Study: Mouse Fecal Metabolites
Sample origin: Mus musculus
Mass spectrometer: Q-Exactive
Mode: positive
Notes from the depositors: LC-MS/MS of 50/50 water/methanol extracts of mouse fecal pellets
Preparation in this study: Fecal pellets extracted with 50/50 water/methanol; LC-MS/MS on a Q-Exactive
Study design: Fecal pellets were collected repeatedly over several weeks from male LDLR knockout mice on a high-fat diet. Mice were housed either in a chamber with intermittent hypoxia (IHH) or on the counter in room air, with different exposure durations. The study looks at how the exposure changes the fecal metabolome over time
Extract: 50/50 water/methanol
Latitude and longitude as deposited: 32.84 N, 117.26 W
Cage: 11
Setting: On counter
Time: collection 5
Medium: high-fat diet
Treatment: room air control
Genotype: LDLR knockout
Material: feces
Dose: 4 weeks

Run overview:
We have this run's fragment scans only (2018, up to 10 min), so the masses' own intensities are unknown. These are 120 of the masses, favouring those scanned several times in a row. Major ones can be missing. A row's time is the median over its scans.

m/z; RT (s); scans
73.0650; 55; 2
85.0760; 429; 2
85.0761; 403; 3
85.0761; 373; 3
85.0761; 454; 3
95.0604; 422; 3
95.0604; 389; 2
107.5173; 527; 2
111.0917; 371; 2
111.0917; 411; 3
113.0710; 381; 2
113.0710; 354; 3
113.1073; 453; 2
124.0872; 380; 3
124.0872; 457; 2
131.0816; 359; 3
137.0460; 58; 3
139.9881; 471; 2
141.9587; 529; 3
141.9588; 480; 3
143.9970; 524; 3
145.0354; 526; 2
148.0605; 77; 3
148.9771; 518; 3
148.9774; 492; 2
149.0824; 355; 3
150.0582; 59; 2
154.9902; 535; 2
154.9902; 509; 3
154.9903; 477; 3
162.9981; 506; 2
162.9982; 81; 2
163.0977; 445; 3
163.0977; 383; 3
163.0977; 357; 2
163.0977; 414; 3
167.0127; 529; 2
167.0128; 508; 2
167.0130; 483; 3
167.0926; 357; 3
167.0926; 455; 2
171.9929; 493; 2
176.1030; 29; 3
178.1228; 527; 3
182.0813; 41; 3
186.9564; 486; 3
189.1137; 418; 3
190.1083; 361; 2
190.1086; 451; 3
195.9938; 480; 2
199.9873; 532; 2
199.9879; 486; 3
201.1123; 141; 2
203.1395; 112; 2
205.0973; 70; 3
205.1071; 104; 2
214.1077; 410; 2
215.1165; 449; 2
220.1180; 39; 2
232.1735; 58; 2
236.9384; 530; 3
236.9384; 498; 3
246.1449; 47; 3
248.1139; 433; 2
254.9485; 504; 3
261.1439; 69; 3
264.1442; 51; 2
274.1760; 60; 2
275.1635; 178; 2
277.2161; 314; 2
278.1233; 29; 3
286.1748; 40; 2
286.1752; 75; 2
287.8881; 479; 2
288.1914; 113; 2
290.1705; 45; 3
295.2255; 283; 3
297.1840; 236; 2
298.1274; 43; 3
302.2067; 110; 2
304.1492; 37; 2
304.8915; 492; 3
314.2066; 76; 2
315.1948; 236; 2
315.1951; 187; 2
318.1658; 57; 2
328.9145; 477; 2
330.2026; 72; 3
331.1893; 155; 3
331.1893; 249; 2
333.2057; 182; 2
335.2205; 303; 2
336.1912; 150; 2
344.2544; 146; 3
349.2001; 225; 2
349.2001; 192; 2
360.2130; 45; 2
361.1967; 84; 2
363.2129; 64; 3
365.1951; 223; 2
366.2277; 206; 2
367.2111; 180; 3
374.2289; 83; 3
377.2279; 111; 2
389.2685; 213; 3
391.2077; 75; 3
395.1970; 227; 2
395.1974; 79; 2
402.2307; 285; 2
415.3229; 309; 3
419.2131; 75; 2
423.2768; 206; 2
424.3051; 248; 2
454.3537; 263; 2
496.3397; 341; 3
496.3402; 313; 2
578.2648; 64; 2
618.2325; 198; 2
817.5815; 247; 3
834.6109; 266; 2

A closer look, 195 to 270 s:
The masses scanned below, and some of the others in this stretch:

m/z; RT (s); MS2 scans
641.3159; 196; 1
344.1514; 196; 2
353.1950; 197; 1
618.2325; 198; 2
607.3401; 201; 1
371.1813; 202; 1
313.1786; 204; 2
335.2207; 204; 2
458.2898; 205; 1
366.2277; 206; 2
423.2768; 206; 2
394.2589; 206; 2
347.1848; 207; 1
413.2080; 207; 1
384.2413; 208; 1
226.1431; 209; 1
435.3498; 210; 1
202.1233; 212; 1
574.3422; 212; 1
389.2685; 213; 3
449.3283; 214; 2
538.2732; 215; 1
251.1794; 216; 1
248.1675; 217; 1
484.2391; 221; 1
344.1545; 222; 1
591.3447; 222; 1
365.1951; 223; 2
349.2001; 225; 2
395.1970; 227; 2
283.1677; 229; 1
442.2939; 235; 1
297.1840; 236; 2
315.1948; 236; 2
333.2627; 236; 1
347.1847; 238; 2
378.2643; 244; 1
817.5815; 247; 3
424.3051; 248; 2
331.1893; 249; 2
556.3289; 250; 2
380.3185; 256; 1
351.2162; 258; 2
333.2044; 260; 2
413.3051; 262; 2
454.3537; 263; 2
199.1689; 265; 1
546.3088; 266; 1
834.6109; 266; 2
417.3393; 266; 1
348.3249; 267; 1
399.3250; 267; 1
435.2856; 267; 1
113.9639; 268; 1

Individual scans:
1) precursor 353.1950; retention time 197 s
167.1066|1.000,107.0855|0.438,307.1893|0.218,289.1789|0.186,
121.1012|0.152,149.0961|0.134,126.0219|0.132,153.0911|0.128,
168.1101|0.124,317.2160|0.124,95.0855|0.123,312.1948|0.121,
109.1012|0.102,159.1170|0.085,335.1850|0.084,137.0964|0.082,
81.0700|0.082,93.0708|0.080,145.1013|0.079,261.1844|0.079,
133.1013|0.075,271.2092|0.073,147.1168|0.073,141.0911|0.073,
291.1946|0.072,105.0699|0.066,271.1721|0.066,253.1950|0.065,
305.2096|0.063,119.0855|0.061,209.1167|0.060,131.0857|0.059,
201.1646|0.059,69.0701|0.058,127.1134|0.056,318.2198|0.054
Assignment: C19H29O6+; most likely C19H28O6 as [M+H]+. No structure assigned.
Assigned peaks:
  335.1850 C19H27O5+ (H2O lost)
  312.1948 C17H28O5+•
  307.1893 C18H27O4+ (CH2O2 lost)
  291.1946 C18H27O3+ (CH2O3 lost)
  289.1789 C18H25O3+ (CH2O2 + H2O lost)
  261.1844 C17H25O2+ (C2H4O4 lost)
  209.1167 C12H17O3+
  201.1646 C15H21+
  167.1066 C10H15O2+
  159.1170 C12H15+
  153.0911 C9H13O2+
  149.0961 C10H13O+
  147.1168 C11H15+
  145.1013 C11H13+
  141.0911 C8H13O2+
  137.0964 C9H13O+
  133.1013 C10H13+
  131.0857 C10H11+
  119.0855 C9H11+
  109.1012 C8H13+
  107.0855 C8H11+
  105.0699 C8H9+
  95.0855 C7H11+
  93.0708 C7H9+
  81.0700 C6H9+
  69.0701 C5H9+

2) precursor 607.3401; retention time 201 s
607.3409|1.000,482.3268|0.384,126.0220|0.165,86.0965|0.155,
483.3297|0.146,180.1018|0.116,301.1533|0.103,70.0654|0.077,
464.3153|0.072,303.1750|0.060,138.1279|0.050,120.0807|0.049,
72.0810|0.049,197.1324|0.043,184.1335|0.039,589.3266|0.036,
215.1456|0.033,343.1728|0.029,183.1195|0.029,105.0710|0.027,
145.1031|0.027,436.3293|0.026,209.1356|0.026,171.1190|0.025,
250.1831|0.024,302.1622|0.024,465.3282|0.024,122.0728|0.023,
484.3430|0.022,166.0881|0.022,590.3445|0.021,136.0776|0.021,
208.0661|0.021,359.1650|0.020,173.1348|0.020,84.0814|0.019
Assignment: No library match. Ranked ion formulas (unconfirmed): C32H51N2O7S+ 0.24. Small ions: 138.1279 C9H16N+, 120.0807 C8H10N+, 105.0710 C8H9+, 86.0965 C5H12N+, 72.0810 C4H10N+, 70.0654 C4H8N+.

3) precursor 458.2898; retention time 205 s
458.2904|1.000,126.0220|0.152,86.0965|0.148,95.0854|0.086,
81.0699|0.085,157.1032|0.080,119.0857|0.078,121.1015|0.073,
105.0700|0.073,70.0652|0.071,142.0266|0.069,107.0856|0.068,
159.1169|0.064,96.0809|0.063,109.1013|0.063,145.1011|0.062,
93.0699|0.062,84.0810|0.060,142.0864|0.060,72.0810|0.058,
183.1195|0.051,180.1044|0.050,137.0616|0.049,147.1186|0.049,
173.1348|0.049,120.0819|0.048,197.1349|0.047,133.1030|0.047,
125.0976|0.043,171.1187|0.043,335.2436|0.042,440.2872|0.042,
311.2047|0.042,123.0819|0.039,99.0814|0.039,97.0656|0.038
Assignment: Ion formula probably C27H40NO5+. This scan alone may not settle the call.
Assigned peaks:
  458.2904 C27H40NO5+ (precursor)
  335.2436 C20H33NO3+•
  159.1169 C12H15+
  145.1011 C11H13+
  142.0864 C7H12NO2+
  142.0266 C6H6O4+•
  120.0819 C8H10N+
  119.0857 C9H11+
  109.1013 C8H13+
  107.0856 C8H11+
  105.0700 C8H9+
  99.0814 C6H11O+
  97.0656 C6H9O+
  96.0809 C6H10N+
  95.0854 C7H11+
  93.0699 C7H9+
  86.0965 C5H12N+
  84.0810 C5H10N+
  81.0699 C6H9+
  72.0810 C4H10N+
  70.0652 C4H8N+

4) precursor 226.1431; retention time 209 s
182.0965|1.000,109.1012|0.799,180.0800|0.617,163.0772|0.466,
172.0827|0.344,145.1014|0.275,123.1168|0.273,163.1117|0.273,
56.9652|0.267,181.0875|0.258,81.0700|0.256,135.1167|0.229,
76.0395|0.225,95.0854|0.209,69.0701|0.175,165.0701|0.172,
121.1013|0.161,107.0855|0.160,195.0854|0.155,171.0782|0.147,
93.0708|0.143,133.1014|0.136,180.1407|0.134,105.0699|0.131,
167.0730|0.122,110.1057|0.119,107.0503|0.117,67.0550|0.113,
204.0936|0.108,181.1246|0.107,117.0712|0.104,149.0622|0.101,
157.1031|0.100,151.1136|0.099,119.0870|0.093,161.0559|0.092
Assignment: Ion formula probably C12H20NO3+.

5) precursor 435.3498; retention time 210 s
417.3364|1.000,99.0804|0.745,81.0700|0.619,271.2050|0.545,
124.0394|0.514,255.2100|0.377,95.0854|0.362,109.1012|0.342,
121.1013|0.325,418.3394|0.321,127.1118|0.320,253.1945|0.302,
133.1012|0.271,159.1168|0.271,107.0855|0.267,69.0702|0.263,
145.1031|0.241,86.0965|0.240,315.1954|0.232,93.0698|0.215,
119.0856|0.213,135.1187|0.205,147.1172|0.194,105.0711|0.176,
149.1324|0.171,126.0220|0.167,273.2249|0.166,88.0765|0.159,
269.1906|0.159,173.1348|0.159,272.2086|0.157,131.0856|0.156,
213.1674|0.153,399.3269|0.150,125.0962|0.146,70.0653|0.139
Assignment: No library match. No formula scored well. Small ions: 159.1168 C12H15+, 149.1324 C11H17+, 147.1172 C11H15+, 133.1012 C10H13+, 131.0856 C10H11+, 119.0856 C9H11+, 109.1012 C8H13+, 107.0855 C8H11+, 95.0854 C7H11+, 93.0698 C7H9+, 88.0765 C4H10NO+, 86.0965 C5H12N+, 81.0700 C6H9+, 70.0653 C4H8N+, 69.0702 C5H9+.

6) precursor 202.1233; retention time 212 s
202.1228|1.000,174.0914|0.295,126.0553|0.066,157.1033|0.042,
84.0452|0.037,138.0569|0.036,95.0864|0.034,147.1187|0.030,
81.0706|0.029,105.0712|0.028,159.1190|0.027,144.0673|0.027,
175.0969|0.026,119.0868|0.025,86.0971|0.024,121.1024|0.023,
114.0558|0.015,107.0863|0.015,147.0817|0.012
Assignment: C13H16NO+; most likely C13H15NO as [M+H]+. No structure assigned.
Assigned peaks:
  202.1228 C13H16NO+ (precursor)
  174.0914 C11H12NO+ (C2H4 lost)
  147.0817 C10H11O+ (C3H5N lost)
  107.0863 C8H11+ (C5H5NO lost)
  95.0864 C7H11+
  86.0971 C5H12N+
  84.0452 C4H6NO+
  81.0706 C6H9+

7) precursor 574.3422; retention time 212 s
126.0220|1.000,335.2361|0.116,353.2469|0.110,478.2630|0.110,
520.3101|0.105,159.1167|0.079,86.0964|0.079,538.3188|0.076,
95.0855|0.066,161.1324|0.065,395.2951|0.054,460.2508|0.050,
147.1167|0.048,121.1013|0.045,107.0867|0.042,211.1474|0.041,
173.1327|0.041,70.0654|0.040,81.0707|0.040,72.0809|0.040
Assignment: C29H52NO8S+; most likely C29H51NO8S as [M+H]+. No structure assigned. Likely class: Steroids and steroid derivatives. This scan alone may not settle the call.
Assigned peaks:
  538.3188 C29H48NO6S+ (2 H2O lost)
  520.3101 C29H46NO5S+ (3 H2O lost)
  478.2630 C26H40NO5S+
  460.2508 C26H38NO4S+
  395.2951 C27H39O2+
  211.1474 C16H19+
  173.1327 C13H17+
  161.1324 C12H17+
  159.1167 C12H15+
  147.1167 C11H15+
  126.0220 C2H8NO3S+
  107.0867 C8H11+
  95.0855 C7H11+
  86.0964 C5H12N+
  81.0707 C6H9+
  72.0809 C4H10N+
  70.0654 C4H8N+

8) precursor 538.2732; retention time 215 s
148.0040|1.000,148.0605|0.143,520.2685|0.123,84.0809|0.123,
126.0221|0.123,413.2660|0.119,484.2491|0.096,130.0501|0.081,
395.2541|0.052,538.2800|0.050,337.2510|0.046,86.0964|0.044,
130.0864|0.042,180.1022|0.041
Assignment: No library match. No formula scored well. Small ions: 130.0501 C5H8NO3+, 84.0809 C5H10N+.

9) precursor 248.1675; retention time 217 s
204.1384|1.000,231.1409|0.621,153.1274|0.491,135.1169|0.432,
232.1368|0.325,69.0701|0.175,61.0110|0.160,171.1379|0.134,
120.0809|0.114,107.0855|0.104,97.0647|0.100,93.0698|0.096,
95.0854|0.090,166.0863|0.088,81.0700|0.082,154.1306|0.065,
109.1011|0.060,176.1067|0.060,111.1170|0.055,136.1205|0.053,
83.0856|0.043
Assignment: Ion formula C12H26NO2S+; adduct and structure open. This scan alone may not settle the call.
Assigned peaks:
  232.1368 C11H22NO2S+ (CH4 lost)
  231.1409 C12H23O2S+ (NH3 lost)
  171.1379 C10H19O2+ (C2H7NS lost)
  153.1274 C10H17O+
  135.1169 C10H15+
  120.0809 C8H10N+
  111.1170 C8H15+
  109.1011 C8H13+
  107.0855 C8H11+
  97.0647 C6H9O+
  95.0854 C7H11+
  93.0698 C7H9+
  83.0856 C6H11+
  81.0700 C6H9+
  69.0701 C5H9+
  61.0110 C2H5S+

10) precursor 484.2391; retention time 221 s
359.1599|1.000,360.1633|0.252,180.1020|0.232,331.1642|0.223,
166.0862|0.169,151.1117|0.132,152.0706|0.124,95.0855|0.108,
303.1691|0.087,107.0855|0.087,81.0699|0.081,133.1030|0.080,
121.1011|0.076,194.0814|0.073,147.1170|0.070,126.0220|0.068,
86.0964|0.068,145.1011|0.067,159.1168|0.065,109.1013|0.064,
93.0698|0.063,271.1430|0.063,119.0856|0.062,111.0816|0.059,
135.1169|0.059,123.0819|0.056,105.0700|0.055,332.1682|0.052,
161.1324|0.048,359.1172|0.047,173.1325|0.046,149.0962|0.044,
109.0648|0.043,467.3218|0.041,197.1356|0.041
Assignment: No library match. No formula scored well. Small ions: 159.1168 C12H15+, 147.1170 C11H15+, 145.1011 C11H13+, 135.1169 C10H15+, 119.0856 C9H11+, 111.0816 C7H11O+, 109.1013 C8H13+, 107.0855 C8H11+, 105.0700 C8H9+, 95.0855 C7H11+, 93.0698 C7H9+, 86.0964 C5H12N+, 81.0699 C6H9+.

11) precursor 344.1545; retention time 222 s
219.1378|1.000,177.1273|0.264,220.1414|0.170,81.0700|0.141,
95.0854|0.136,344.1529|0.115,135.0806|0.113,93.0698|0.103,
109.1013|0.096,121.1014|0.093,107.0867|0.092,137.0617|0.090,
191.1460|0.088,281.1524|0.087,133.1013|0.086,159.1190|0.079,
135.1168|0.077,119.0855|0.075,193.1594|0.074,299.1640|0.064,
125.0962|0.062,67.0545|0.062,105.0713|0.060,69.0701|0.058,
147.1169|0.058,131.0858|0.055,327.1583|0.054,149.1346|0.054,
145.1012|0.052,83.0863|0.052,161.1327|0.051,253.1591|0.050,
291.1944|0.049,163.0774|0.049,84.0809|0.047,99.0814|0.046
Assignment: Ion formula probably C16H26NO5S+.
Assigned peaks:
  344.1529 C16H26NO5S+ (precursor)
  219.1378 C14H19O2+
  193.1594 C13H21O+
  191.1460 C10H23OS+
  177.1273 C12H17O+
  161.1327 C12H17+
  147.1169 C11H15+
  145.1012 C11H13+
  135.1168 C10H15+
  135.0806 C9H11O+
  133.1013 C10H13+
  131.0858 C10H11+
  125.0962 C8H13O+
  119.0855 C9H11+
  109.1013 C8H13+
  107.0867 C8H11+
  99.0814 C6H11O+
  95.0854 C7H11+
  93.0698 C7H9+
  84.0809 C5H10N+
  83.0863 C6H11+
  81.0700 C6H9+
  69.0701 C5H9+
  67.0545 C5H7+

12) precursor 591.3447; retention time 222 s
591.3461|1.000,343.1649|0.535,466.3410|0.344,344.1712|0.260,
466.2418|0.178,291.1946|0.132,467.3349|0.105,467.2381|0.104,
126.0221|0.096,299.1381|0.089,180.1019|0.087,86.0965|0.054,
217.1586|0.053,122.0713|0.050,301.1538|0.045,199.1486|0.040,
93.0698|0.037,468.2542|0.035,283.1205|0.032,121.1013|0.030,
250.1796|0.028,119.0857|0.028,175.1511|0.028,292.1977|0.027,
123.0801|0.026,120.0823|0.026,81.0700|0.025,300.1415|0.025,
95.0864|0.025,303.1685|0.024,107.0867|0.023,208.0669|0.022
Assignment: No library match. No formula scored well. Small ions: 119.0857 C9H11+, 93.0698 C7H9+, 86.0965 C5H12N+.

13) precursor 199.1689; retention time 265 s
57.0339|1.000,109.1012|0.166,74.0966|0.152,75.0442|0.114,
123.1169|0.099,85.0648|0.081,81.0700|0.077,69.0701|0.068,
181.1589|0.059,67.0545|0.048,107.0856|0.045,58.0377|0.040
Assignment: C12H23O2+; most likely C12H22O2 as [M+H]+. No structure assigned.
Assigned peaks:
  181.1589 C12H21O+ (H2O lost)
  123.1169 C9H15+ (C3H8O2 lost)
  109.1012 C8H13+ (C4H10O2 lost)
  107.0856 C8H11+
  85.0648 C5H9O+
  81.0700 C6H9+
  75.0442 C3H7O2+
  69.0701 C5H9+
  67.0545 C5H7+
  57.0339 C3H5O+

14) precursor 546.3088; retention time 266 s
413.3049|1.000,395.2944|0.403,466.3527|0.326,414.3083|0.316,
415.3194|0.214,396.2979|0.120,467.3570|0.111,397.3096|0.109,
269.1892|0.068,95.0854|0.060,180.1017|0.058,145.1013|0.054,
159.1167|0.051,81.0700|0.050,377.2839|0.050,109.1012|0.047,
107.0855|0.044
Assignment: Ion formula probably C27H48NO8S+. This scan alone may not settle the call.

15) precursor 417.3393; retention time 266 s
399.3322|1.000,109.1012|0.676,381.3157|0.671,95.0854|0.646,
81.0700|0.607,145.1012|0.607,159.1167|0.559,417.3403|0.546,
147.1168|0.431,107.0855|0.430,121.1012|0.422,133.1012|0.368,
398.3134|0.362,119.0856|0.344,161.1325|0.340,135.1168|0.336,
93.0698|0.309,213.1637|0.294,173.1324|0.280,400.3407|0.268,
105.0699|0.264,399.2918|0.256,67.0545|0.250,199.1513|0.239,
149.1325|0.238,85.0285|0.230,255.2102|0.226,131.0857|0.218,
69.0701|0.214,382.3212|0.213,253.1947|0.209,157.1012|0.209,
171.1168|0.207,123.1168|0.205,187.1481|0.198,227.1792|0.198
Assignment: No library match. No formula scored well. Small ions: 173.1324 C13H17+, 171.1168 C13H15+, 161.1325 C12H17+, 159.1167 C12H15+, 157.1012 C12H13+, 149.1325 C11H17+, 147.1168 C11H15+, 145.1012 C11H13+, 135.1168 C10H15+, 133.1012 C10H13+, 131.0857 C10H11+, 123.1168 C9H15+, 119.0856 C9H11+, 109.1012 C8H13+, 107.0855 C8H11+, 105.0699 C8H9+, 95.0854 C7H11+, 93.0698 C7H9+, 85.0285 C4H5O2+, 81.0700 C6H9+, 69.0701 C5H9+, 67.0545 C5H7+.

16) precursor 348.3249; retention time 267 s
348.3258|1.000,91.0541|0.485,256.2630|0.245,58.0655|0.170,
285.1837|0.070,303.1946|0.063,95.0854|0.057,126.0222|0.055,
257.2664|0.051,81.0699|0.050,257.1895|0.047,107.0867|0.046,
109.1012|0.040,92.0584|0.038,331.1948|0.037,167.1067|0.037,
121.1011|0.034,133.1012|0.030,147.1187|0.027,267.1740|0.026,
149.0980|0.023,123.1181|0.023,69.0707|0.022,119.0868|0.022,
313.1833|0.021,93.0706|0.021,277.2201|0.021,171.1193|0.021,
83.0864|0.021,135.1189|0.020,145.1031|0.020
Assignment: C23H42NO+; most likely C23H42NO as [M]+. No structure assigned. Likely class: Benzene and substituted derivatives.
Candidates for C23H42NO [M]+, with the chance of each:
  C[N+](C)(CCCCCCCCCCCCCCO)Cc1ccccc1 (in silico) (0.17)
  none of these (0.83)
Assigned peaks:
  348.3258 C23H42NO+ (precursor)
  256.2630 C16H34NO+ (C7H8 lost)
  133.1012 C10H13+
  119.0868 C9H11+
  109.1012 C8H13+
  107.0867 C8H11+
  95.0854 C7H11+
  93.0706 C7H9+
  91.0541 C7H7+
  83.0864 C6H11+
  81.0699 C6H9+
  69.0707 C5H9+
  58.0655 C3H8N+

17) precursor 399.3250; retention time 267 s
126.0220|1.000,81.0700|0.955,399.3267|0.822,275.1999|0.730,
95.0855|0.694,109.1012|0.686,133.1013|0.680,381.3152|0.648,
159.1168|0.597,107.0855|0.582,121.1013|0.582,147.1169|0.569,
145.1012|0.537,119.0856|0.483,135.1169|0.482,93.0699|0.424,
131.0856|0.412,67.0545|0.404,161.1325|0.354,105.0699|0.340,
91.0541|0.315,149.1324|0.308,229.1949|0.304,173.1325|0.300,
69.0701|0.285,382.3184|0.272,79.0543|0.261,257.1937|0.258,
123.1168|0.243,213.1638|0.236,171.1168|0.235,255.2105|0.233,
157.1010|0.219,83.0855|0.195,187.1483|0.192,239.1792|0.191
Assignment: Ion formula probably C27H43O2+. This scan alone may not settle the call.
Candidates for C27H44O3 [M+H-H2O]+, with the chance of each:
  C=C1CCC(O)CC1=CC=C1CCCC2(C)C1CCC2C(C)CCCC(C)C(O)O (0.05)
  Calcitriol, C=C1C(=CC=C2CCCC3(C)C2CCC3C(C)CCCC(C)(C)O)CC(O)CC1O (0.05)
  Secalciferol, C=C1CCC(O)CC1=CC=C1CCCC2(C)C1CCC2C(C)CCC(O)C(C)(C)O (0.04)
  C=C1CCC(O)(OO)CC1=CC=C1CCCC2(C)C1CCC2C(C)CCCC(C)C (0.03)
  CC(C)CCCC(C)C1CCC2C3CC(OO)C4=CC(=O)CCC4(C)C3CCC12C (0.03)
  none of these (0.80)
Assigned peaks:
  399.3267 C27H43O2+ (precursor)
  381.3152 C27H41O+ (H2O lost)
  275.1999 C18H27O2+
  255.2105 C19H27+
  239.1792 C18H23+
  229.1949 C17H25+
  213.1638 C16H21+
  187.1483 C14H19+
  173.1325 C13H17+
  171.1168 C13H15+
  161.1325 C12H17+
  159.1168 C12H15+
  157.1010 C12H13+
  149.1324 C11H17+
  147.1169 C11H15+
  145.1012 C11H13+
  135.1169 C10H15+
  133.1013 C10H13+
  131.0856 C10H11+
  123.1168 C9H15+
  119.0856 C9H11+
  109.1012 C8H13+
  107.0855 C8H11+
  105.0699 C8H9+
  95.0855 C7H11+
  93.0699 C7H9+
  91.0541 C7H7+
  83.0855 C6H11+
  81.0700 C6H9+
  79.0543 C6H7+
  69.0701 C5H9+
  67.0545 C5H7+

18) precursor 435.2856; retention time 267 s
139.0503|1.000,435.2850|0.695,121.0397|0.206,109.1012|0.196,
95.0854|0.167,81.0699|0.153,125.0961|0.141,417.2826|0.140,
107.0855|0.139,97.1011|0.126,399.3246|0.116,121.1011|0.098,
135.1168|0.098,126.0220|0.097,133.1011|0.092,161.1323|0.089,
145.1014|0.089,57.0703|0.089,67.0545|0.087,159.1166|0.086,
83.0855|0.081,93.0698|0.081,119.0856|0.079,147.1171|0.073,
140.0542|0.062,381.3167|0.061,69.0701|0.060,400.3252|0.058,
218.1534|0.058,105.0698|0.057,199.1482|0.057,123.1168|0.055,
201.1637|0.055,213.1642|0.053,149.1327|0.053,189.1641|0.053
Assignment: C24H39N2O5+; most likely C24H38N2O5 as [M+H]+. No structure assigned. This scan alone may not settle the call.
Assigned peaks:
  435.2850 C24H39N2O5+ (precursor)
  218.1534 C14H20NO+
  213.1642 C16H21+
  201.1637 C15H21+
  199.1482 C15H19+
  189.1641 C14H21+
  161.1323 C12H17+
  159.1166 C12H15+
  149.1327 C11H17+
  147.1171 C11H15+
  145.1014 C11H13+
  139.0503 C6H7N2O2+
  135.1168 C10H15+
  133.1011 C10H13+
  125.0961 C8H13O+
  123.1168 C9H15+
  121.0397 C6H5N2O+
  119.0856 C9H11+
  109.1012 C8H13+
  107.0855 C8H11+
  105.0698 C8H9+
  97.1011 C7H13+
  95.0854 C7H11+
  93.0698 C7H9+
  83.0855 C6H11+
  81.0699 C6H9+
  69.0701 C5H9+
  67.0545 C5H7+
  57.0703 C4H9+

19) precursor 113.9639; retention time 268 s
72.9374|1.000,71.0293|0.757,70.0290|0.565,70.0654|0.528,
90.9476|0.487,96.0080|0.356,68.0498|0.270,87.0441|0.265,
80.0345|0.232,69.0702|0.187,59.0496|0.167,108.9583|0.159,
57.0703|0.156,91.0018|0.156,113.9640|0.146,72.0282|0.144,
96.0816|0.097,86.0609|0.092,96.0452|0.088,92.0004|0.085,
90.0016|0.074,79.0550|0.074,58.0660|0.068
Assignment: Reads as iron adduct ion (FeC2H4NO+).

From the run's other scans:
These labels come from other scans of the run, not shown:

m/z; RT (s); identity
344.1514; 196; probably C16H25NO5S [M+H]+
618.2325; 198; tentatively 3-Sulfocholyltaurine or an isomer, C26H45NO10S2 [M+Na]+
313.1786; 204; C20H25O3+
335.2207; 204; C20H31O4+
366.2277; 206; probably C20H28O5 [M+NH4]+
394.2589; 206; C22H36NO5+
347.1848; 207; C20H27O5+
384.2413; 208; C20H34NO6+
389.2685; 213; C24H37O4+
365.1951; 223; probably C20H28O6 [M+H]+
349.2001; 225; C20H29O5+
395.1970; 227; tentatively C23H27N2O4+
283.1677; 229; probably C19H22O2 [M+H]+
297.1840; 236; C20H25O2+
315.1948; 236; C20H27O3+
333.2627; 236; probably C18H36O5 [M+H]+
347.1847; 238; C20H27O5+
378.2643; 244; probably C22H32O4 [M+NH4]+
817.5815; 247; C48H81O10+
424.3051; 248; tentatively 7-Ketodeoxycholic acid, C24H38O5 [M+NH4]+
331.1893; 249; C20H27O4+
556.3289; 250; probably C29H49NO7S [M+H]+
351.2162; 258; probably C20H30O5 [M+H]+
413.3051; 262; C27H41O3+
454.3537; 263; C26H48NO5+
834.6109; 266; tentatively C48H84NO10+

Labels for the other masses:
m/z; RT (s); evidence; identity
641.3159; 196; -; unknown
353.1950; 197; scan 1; probably C19H28O6 [M+H]+
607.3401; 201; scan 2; unknown
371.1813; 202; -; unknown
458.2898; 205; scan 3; tentatively C27H40NO5+
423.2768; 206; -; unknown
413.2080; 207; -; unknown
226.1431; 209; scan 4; tentatively C12H20NO3+
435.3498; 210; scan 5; unknown
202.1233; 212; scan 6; probably C13H15NO [M+H]+
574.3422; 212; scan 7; probably C29H51NO8S [M+H]+
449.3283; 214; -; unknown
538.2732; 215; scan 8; unknown
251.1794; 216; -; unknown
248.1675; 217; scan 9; probably C12H26NO2S+
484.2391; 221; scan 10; unknown
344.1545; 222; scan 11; tentatively C16H26NO5S+
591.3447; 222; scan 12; unknown
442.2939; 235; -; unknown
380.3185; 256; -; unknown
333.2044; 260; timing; probably [M+H-H2O]+ of the molecule that gives 351.2162 (C20H30O5)
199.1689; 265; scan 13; probably C12H22O2 [M+H]+
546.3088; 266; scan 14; tentatively C27H48NO8S+
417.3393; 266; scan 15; unknown
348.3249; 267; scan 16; probably C23H42NO [M]+
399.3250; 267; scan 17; tentatively C27H43O2+
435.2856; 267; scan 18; probably C24H38N2O5 [M+H]+
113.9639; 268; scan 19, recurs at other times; probably an iron adduct ion (perhaps background, or a peak's tail)

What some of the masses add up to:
- At 258 s, 2 masses probably come from one molecule, C20H30O5: 351.2162 [M+H]+ and 333.2044 [M+H-H2O]+.